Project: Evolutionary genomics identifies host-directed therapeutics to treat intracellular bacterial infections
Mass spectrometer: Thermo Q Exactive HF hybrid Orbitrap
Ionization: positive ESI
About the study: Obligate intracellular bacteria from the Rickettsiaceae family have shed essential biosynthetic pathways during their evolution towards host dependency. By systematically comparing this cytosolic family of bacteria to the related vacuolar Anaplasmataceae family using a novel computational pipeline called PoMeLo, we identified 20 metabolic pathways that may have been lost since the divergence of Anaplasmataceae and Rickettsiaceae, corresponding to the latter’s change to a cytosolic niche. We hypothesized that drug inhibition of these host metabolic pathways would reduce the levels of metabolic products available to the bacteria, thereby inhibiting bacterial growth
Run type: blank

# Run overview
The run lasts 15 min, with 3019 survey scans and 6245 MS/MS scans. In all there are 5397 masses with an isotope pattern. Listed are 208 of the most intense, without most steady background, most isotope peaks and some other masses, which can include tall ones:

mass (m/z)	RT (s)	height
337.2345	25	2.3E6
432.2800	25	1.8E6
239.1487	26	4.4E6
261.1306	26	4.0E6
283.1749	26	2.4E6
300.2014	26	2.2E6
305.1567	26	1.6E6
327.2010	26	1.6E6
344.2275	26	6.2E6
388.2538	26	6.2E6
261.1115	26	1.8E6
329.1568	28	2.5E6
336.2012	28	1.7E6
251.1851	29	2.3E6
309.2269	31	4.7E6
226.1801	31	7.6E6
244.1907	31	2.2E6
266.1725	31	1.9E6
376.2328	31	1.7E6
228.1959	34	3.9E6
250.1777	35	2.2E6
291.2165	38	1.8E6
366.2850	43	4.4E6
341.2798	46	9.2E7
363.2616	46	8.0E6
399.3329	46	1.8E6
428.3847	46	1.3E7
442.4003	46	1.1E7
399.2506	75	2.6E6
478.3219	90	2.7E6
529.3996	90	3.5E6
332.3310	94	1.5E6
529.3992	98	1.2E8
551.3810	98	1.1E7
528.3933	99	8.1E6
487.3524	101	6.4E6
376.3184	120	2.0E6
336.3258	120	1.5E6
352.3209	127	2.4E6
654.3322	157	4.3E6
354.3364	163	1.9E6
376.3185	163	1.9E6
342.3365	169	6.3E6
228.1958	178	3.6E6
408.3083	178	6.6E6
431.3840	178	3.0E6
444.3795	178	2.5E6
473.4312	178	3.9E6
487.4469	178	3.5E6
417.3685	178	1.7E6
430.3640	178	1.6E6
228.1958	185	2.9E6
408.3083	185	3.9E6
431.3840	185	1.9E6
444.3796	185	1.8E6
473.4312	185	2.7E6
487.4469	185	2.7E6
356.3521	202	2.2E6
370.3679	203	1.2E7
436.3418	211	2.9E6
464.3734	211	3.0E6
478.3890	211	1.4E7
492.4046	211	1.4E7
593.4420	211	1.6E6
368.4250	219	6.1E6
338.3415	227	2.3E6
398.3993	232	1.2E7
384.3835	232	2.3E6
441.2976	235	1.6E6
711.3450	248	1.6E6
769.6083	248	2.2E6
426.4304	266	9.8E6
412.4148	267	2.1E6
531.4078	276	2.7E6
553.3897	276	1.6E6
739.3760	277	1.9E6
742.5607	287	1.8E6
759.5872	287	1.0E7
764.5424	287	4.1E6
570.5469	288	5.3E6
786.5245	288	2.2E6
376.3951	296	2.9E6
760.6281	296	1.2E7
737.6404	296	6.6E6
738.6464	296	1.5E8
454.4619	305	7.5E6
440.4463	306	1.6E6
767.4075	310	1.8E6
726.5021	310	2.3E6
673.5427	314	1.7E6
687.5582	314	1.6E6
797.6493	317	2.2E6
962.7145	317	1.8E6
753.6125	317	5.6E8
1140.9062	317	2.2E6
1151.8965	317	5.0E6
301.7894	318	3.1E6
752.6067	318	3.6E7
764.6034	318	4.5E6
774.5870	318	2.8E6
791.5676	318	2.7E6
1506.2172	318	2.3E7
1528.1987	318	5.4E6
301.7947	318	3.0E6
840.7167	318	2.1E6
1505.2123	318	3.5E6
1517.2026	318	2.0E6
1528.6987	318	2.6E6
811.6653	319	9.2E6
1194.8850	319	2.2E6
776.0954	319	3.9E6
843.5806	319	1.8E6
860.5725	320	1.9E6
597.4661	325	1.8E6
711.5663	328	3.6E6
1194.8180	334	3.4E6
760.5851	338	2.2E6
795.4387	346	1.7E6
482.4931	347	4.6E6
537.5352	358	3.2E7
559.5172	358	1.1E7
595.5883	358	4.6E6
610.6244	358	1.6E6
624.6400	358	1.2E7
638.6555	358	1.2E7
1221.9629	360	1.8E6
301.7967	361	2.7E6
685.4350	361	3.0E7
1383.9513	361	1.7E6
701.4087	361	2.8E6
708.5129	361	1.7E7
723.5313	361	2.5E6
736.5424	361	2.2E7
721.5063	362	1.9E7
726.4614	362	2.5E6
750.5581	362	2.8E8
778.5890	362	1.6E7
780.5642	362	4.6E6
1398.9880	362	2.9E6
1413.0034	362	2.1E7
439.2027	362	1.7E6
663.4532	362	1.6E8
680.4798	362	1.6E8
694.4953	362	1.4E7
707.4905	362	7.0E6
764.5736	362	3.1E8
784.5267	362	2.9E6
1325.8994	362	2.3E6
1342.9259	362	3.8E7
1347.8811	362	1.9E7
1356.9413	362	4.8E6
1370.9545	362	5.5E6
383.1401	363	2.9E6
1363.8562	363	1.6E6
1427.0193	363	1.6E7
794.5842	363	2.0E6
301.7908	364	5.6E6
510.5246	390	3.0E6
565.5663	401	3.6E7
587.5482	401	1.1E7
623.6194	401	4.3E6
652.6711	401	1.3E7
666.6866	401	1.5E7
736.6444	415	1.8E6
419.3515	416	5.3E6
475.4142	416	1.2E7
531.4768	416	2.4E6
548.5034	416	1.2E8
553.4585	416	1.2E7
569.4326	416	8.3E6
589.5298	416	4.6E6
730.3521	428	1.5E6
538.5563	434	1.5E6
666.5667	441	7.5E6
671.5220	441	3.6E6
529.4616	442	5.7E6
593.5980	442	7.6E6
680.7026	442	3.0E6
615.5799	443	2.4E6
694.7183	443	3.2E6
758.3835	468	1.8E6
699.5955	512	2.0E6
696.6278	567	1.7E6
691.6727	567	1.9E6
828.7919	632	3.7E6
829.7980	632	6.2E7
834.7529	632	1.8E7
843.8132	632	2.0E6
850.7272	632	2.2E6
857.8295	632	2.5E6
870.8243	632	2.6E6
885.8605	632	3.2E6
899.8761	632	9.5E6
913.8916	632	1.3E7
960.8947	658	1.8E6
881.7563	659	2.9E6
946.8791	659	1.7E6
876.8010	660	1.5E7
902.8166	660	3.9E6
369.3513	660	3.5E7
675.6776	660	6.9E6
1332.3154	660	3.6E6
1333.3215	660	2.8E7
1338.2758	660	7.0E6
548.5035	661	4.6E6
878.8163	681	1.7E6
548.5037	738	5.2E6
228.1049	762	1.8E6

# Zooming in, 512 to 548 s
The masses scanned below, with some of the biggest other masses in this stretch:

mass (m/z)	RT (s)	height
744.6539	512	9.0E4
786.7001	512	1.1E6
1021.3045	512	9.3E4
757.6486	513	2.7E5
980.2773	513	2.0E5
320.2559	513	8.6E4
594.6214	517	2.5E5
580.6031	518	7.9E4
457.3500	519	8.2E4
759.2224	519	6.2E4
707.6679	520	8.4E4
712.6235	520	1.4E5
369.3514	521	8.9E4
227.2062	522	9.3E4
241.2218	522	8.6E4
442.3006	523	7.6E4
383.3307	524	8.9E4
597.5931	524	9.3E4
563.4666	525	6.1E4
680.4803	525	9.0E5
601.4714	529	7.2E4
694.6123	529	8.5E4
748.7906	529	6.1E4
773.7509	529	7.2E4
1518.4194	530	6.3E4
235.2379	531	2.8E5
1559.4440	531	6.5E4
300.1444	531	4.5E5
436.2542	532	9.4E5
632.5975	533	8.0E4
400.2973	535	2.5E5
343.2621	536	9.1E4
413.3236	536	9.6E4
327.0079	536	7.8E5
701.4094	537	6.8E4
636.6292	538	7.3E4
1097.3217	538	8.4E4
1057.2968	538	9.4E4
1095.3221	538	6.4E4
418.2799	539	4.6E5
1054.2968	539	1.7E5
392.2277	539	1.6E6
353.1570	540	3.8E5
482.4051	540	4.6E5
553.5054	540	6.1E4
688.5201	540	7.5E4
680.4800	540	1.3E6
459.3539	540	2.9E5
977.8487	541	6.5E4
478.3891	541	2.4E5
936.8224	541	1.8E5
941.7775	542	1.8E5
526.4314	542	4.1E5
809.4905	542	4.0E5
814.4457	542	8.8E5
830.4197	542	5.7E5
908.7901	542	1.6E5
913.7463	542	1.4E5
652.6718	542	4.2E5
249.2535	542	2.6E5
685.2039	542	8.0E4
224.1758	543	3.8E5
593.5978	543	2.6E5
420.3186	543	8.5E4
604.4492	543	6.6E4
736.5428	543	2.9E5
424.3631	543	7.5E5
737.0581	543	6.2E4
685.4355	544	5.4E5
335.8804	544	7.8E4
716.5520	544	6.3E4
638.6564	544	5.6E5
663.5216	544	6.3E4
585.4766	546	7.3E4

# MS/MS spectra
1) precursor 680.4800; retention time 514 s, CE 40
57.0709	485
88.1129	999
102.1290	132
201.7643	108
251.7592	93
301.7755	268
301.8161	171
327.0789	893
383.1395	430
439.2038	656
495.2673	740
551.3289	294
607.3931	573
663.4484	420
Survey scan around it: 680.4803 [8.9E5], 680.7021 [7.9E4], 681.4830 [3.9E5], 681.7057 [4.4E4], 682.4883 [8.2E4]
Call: Tentative composition C42H67NO4P+. Confidence 0.55.
Peak assignments: 57.0709 C4H9+; 327.0789 C18H16O4P+; 495.2673 C30H40O4P+; 607.3931 C38H56O4P+ loss of C4H11N

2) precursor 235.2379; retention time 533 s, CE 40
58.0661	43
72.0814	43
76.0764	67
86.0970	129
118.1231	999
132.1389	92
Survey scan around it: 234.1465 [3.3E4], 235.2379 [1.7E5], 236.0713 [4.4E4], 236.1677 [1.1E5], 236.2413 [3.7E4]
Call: The ion at 118.1231 would be the monomer if this is a proton-bound dimer. Fragments with one fitting formula: 132.1389 C7H18NO+, 118.1231 C6H16NO+, 76.0764 C3H10NO+.

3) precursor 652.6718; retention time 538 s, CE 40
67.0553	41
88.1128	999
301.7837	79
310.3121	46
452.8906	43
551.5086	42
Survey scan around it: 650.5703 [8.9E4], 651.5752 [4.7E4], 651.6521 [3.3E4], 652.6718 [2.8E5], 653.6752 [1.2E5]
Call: Candidate ion formulas, none certain: C41H86N3O2+ 0.12. Fragments with one fitting formula: 88.1128 C5H14N+.

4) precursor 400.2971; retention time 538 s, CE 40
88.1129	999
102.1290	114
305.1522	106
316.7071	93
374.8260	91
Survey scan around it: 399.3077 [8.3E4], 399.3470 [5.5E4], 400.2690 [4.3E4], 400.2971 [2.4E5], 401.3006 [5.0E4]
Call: Candidate ion formulas, none certain: C22H43NO3P+ 0.26. Fragments with one fitting formula: 88.1129 C5H14N+.

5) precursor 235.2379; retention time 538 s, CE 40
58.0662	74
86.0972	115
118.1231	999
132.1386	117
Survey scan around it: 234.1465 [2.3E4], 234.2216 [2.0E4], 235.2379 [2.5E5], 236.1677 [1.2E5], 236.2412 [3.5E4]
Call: Tentative composition C12H31N2O2+. Confidence 0.58.
Peak assignments: 58.0662 C3H8N+; 86.0972 C5H12N+; 118.1231 C6H16NO+; 132.1386 C7H18NO+

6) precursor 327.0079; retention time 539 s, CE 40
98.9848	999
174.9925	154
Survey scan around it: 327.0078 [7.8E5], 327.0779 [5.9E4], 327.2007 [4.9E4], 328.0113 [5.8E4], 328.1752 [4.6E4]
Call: Tentative composition C9H19Cl3O4P+.

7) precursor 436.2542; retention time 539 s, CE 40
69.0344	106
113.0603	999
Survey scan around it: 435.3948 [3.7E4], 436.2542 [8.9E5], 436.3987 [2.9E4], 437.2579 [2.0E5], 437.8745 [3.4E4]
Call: C20H38NO9+; most likely C20H34O9 as [M+NH4]+. No structure assigned. Confidence 0.87.
Candidates for C20H34O9 [M+NH4]+, with the chance of each: C=C(C)C(=O)OCCOCCOCCOCCOCCOCCOC(=O)C(=C)C, p=57%; not listed, p=43%
Peak assignments: 69.0344 C4H5O+; 113.0603 C6H9O2+

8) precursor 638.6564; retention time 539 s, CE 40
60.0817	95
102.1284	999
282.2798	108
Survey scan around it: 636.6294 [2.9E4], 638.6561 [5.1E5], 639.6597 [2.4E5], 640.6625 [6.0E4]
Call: Candidate ion formulas, none certain: C40H84N3O2+ 0.43. Fragments with one fitting formula: 102.1284 C6H16N+, 60.0817 C3H10N+.

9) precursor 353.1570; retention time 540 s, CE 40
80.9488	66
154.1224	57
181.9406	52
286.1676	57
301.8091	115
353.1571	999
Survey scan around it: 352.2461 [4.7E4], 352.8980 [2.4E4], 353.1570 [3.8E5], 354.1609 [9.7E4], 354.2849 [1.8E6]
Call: Tentative composition C16H26NaO7+. Another ion of the same compound would help confirm this.

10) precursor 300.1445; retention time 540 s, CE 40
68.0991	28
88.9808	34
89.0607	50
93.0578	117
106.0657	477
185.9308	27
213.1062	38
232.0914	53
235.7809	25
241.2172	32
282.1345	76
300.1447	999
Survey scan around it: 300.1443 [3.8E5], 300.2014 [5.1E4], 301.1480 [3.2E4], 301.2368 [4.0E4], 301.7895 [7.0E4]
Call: Candidate ion formulas, none certain: C14H22NO6+ 0.88. The first would be C14H21NO6 as [M+H]+. Under C14H22NO6+: assigned ions: 282.1345 C14H20NO5+, 106.0657 C7H8N+, 89.0607 C4H9O2+. Mass differences fit H2O to 282.1345.

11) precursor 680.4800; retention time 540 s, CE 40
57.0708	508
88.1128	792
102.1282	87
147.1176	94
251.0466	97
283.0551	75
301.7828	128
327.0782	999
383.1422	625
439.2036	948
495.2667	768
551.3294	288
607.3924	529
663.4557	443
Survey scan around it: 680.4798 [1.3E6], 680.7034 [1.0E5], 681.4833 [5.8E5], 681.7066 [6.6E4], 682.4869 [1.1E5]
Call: Tentative composition C42H67NO4P+.

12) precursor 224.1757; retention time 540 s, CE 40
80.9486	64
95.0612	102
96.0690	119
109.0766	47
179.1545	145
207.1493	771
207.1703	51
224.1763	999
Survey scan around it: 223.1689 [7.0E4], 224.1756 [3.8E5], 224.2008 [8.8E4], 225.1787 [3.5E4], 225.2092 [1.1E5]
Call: Tentative composition C12H22N3O+. The call may need more than this one scan.

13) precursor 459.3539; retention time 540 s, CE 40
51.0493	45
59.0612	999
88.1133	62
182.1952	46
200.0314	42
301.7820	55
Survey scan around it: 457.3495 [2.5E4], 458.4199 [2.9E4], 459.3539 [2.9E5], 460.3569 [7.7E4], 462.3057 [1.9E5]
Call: Candidate ion formulas, none certain: C23H47N4O5+ 0.61. The first would be C23H46N4O5 as [M+H]+. Under C23H47N4O5+: assigned product ions: 88.1133 C5H14N+, 59.0612 C2H7N2+.

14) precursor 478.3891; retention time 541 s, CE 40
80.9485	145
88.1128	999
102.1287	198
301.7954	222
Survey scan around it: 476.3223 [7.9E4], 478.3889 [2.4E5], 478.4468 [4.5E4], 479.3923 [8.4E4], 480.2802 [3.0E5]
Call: Tentative composition C29H52NO4+. Confidence 0.89.
Peak assignments: 88.1128 C5H14N+; 102.1287 C6H16N+

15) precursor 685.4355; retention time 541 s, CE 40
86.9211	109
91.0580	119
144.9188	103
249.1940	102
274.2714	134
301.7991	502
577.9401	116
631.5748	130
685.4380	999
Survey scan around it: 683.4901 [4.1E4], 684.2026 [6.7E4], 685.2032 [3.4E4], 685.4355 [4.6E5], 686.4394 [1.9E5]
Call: The ion is C42H63NaO4P+. Another ion of the same compound would help confirm this. Much of the strong signal is not assigned to this ion.

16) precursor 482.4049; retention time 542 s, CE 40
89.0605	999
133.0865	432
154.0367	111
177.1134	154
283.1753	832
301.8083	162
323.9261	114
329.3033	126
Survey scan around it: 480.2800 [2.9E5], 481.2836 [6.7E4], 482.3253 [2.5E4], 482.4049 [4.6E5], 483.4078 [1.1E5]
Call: C25H56NO7+; most likely C25H52O7 as [M+NH4]+. No structure assigned. Confidence 0.91. Class: Organooxygen compounds. A better scan would help confirm this.
Candidates for C25H52O7 [M+NH4]+, with the chance of each: CCCCCCCCCCCCCOCCOCCOCCOCCOCCOCCO, p=23%; CCCCCCCCCCCC(C)OCCOCCOCCOCCOCCOCCO (in silico), p=5%; not listed, p=72%

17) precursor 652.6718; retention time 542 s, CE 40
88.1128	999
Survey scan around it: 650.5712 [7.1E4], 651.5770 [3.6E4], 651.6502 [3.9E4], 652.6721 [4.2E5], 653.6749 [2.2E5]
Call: Candidate ion formulas, none certain: C41H86N3O2+ 0.21. Fragments with one fitting formula: 88.1128 C5H14N+.

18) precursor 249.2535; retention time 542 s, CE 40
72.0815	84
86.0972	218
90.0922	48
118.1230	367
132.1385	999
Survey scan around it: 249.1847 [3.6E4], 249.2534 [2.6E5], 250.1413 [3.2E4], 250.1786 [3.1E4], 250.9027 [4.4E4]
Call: Fragments with one fitting formula: 132.1385 C7H18NO+, 118.1230 C6H16NO+.

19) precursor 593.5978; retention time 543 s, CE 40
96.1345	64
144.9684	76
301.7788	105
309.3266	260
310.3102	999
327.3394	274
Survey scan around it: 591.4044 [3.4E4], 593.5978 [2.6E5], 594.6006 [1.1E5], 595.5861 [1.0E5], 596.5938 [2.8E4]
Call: Tentative composition C38H77N2O2+. The call may need more than this one scan.

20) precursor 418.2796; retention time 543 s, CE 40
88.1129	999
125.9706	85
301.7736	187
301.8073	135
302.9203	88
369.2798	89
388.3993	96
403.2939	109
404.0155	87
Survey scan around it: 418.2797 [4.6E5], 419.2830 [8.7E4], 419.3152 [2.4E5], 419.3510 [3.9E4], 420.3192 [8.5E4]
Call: Candidate ion formulas, none certain: C21H40NO7+ 0.09. Fragments with one fitting formula: 88.1129 C5H14N+.

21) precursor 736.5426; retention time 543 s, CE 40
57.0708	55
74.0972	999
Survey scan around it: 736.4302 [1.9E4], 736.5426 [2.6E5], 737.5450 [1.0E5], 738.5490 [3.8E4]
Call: Fragments with one fitting formula: 74.0972 C4H12N+, 57.0708 C4H9+.

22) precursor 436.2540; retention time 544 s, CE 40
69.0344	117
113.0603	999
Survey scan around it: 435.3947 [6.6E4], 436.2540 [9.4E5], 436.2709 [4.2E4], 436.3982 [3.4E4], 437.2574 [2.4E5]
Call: Tentatively C=C(C)C(=O)OCCOCCOCCOCCOCCOCCOC(=O)C(=C)C (C20H34O9, [M+NH4]+). Confidence 0.68. Class: Carboxylic acids and derivatives.
Candidates for C20H34O9 [M+NH4]+, with the chance of each: C=C(C)C(=O)OCCOCCOCCOCCOCCOCCOC(=O)C(=C)C, p=68%; not listed, p=32%
Peak assignments: 69.0344 C4H5O+; 113.0603 C6H9O2+

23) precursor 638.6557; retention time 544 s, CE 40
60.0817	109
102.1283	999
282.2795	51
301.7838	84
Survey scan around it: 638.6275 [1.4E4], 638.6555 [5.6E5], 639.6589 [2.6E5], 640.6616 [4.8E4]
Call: Candidate ion formulas, none certain: C40H84N3O2+ 0.31. Fragments with one fitting formula: 102.1283 C6H16N+, 60.0817 C3H10N+.

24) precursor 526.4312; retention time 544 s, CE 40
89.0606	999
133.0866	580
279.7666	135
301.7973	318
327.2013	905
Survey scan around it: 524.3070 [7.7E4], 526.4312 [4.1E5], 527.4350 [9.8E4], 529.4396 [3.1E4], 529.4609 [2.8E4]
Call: C27H60NO8+; most likely C27H56O8 as [M+NH4]+. No structure assigned. A better scan would help confirm this. Confidence 0.92.
Candidates for C27H56O8 [M+NH4]+, with the chance of each: CCCCCCCCCCCCCOCCOCCOCCOCCOCCOCCOCCO, p=17%; CCCCCCCCCCCC(C)OCCOCCOCCOCCOCCOCCOCCO (in silico), p=9%; not listed, p=74%

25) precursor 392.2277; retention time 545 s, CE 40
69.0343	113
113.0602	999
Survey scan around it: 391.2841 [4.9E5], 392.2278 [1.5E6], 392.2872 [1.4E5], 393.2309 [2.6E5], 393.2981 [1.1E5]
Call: [M+NH4]+ of C18H30O8; a weak lead is C=C(C)C(=O)OCCOCCOCCOCCOCCOC(=O)C(=C)C or something close to it. Confidence 0.52. Class: Carboxylic acids and derivatives.
Candidates for C18H30O8 [M+NH4]+, with the chance of each: C=C(C)C(=O)OCCOCCOCCOCCOCCOC(=O)C(=C)C, p=32%; not listed, p=68%
Peak assignments: 69.0343 C4H5O+; 113.0602 C6H9O2+

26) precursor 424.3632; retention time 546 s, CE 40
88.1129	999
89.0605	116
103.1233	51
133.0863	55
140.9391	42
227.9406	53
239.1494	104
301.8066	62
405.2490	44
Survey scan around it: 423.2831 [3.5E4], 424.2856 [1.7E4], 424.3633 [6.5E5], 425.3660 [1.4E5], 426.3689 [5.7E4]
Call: Tentative composition C22H50NO6+. Confidence 0.86.
Peak assignments: 239.1494 C10H23O6+

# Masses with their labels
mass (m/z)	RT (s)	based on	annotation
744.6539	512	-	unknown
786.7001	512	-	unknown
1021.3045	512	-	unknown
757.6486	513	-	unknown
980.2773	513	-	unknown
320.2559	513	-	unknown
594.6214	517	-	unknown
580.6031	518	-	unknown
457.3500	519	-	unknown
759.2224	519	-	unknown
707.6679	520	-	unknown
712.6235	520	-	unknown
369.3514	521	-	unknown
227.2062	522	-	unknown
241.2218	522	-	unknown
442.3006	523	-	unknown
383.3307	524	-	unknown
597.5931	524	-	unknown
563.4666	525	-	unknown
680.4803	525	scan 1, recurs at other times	tentatively C42H67NO4P+ (perhaps background, or a peak's tail)
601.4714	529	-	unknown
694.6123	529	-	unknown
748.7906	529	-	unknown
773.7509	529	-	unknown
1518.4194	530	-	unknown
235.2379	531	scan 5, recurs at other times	tentatively C12H31N2O2+ (perhaps background, or a peak's tail)
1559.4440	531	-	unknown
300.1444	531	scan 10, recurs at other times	unknown (perhaps background, or a peak's tail)
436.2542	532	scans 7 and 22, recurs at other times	tentatively C=C(C)C(=O)OCCOCCOCCOCCOCCOCCOC(=O)C(=C)C, C20H34O9 [M+NH4]+, usually a lab contaminant (perhaps background, or a peak's tail)
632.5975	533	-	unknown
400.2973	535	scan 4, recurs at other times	unknown (perhaps background, or a peak's tail)
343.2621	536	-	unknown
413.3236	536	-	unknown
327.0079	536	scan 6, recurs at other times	tentatively C9H19Cl3O4P+ (perhaps background, or a peak's tail)
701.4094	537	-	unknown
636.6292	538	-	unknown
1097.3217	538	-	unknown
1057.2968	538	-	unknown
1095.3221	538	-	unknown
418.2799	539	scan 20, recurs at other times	unknown (perhaps background, or a peak's tail)
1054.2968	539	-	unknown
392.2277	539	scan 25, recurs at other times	tentatively C=C(C)C(=O)OCCOCCOCCOCCOCCOC(=O)C(=C)C or an isomer, C18H30O8 [M+NH4]+, usually a lab contaminant (perhaps background, or a peak's tail)
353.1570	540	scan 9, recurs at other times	tentatively C16H26NaO7+ (perhaps background, or a peak's tail)
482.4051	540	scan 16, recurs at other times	probably C25H52O7 [M+NH4]+ (perhaps background, or a peak's tail)
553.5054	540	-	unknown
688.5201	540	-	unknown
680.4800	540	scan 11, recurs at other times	tentatively C42H67NO4P+ (perhaps background, or a peak's tail)
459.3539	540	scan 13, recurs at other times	unknown (perhaps background, or a peak's tail)
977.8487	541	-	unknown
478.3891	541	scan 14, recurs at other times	tentatively C29H52NO4+ (perhaps background, or a peak's tail)
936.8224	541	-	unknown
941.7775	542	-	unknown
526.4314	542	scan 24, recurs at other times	probably C27H56O8 [M+NH4]+ (perhaps background, or a peak's tail)
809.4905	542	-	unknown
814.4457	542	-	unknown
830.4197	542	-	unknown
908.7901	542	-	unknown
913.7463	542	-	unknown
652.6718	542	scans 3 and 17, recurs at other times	unknown (perhaps background, or a peak's tail)
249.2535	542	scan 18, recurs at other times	unknown (perhaps background, or a peak's tail)
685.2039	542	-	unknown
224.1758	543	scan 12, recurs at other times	tentatively C12H22N3O+ (perhaps background, or a peak's tail)
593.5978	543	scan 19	tentatively C38H77N2O2+
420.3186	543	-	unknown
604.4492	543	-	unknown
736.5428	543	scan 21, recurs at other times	unknown (perhaps background, or a peak's tail)
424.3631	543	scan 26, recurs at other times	tentatively C22H50NO6+ (perhaps background, or a peak's tail)
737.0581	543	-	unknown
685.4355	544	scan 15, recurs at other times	probably C42H63NaO4P+ (the spectrum may be mixed) (perhaps background, or a peak's tail)
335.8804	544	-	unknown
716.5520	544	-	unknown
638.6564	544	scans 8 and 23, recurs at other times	unknown (perhaps background, or a peak's tail)
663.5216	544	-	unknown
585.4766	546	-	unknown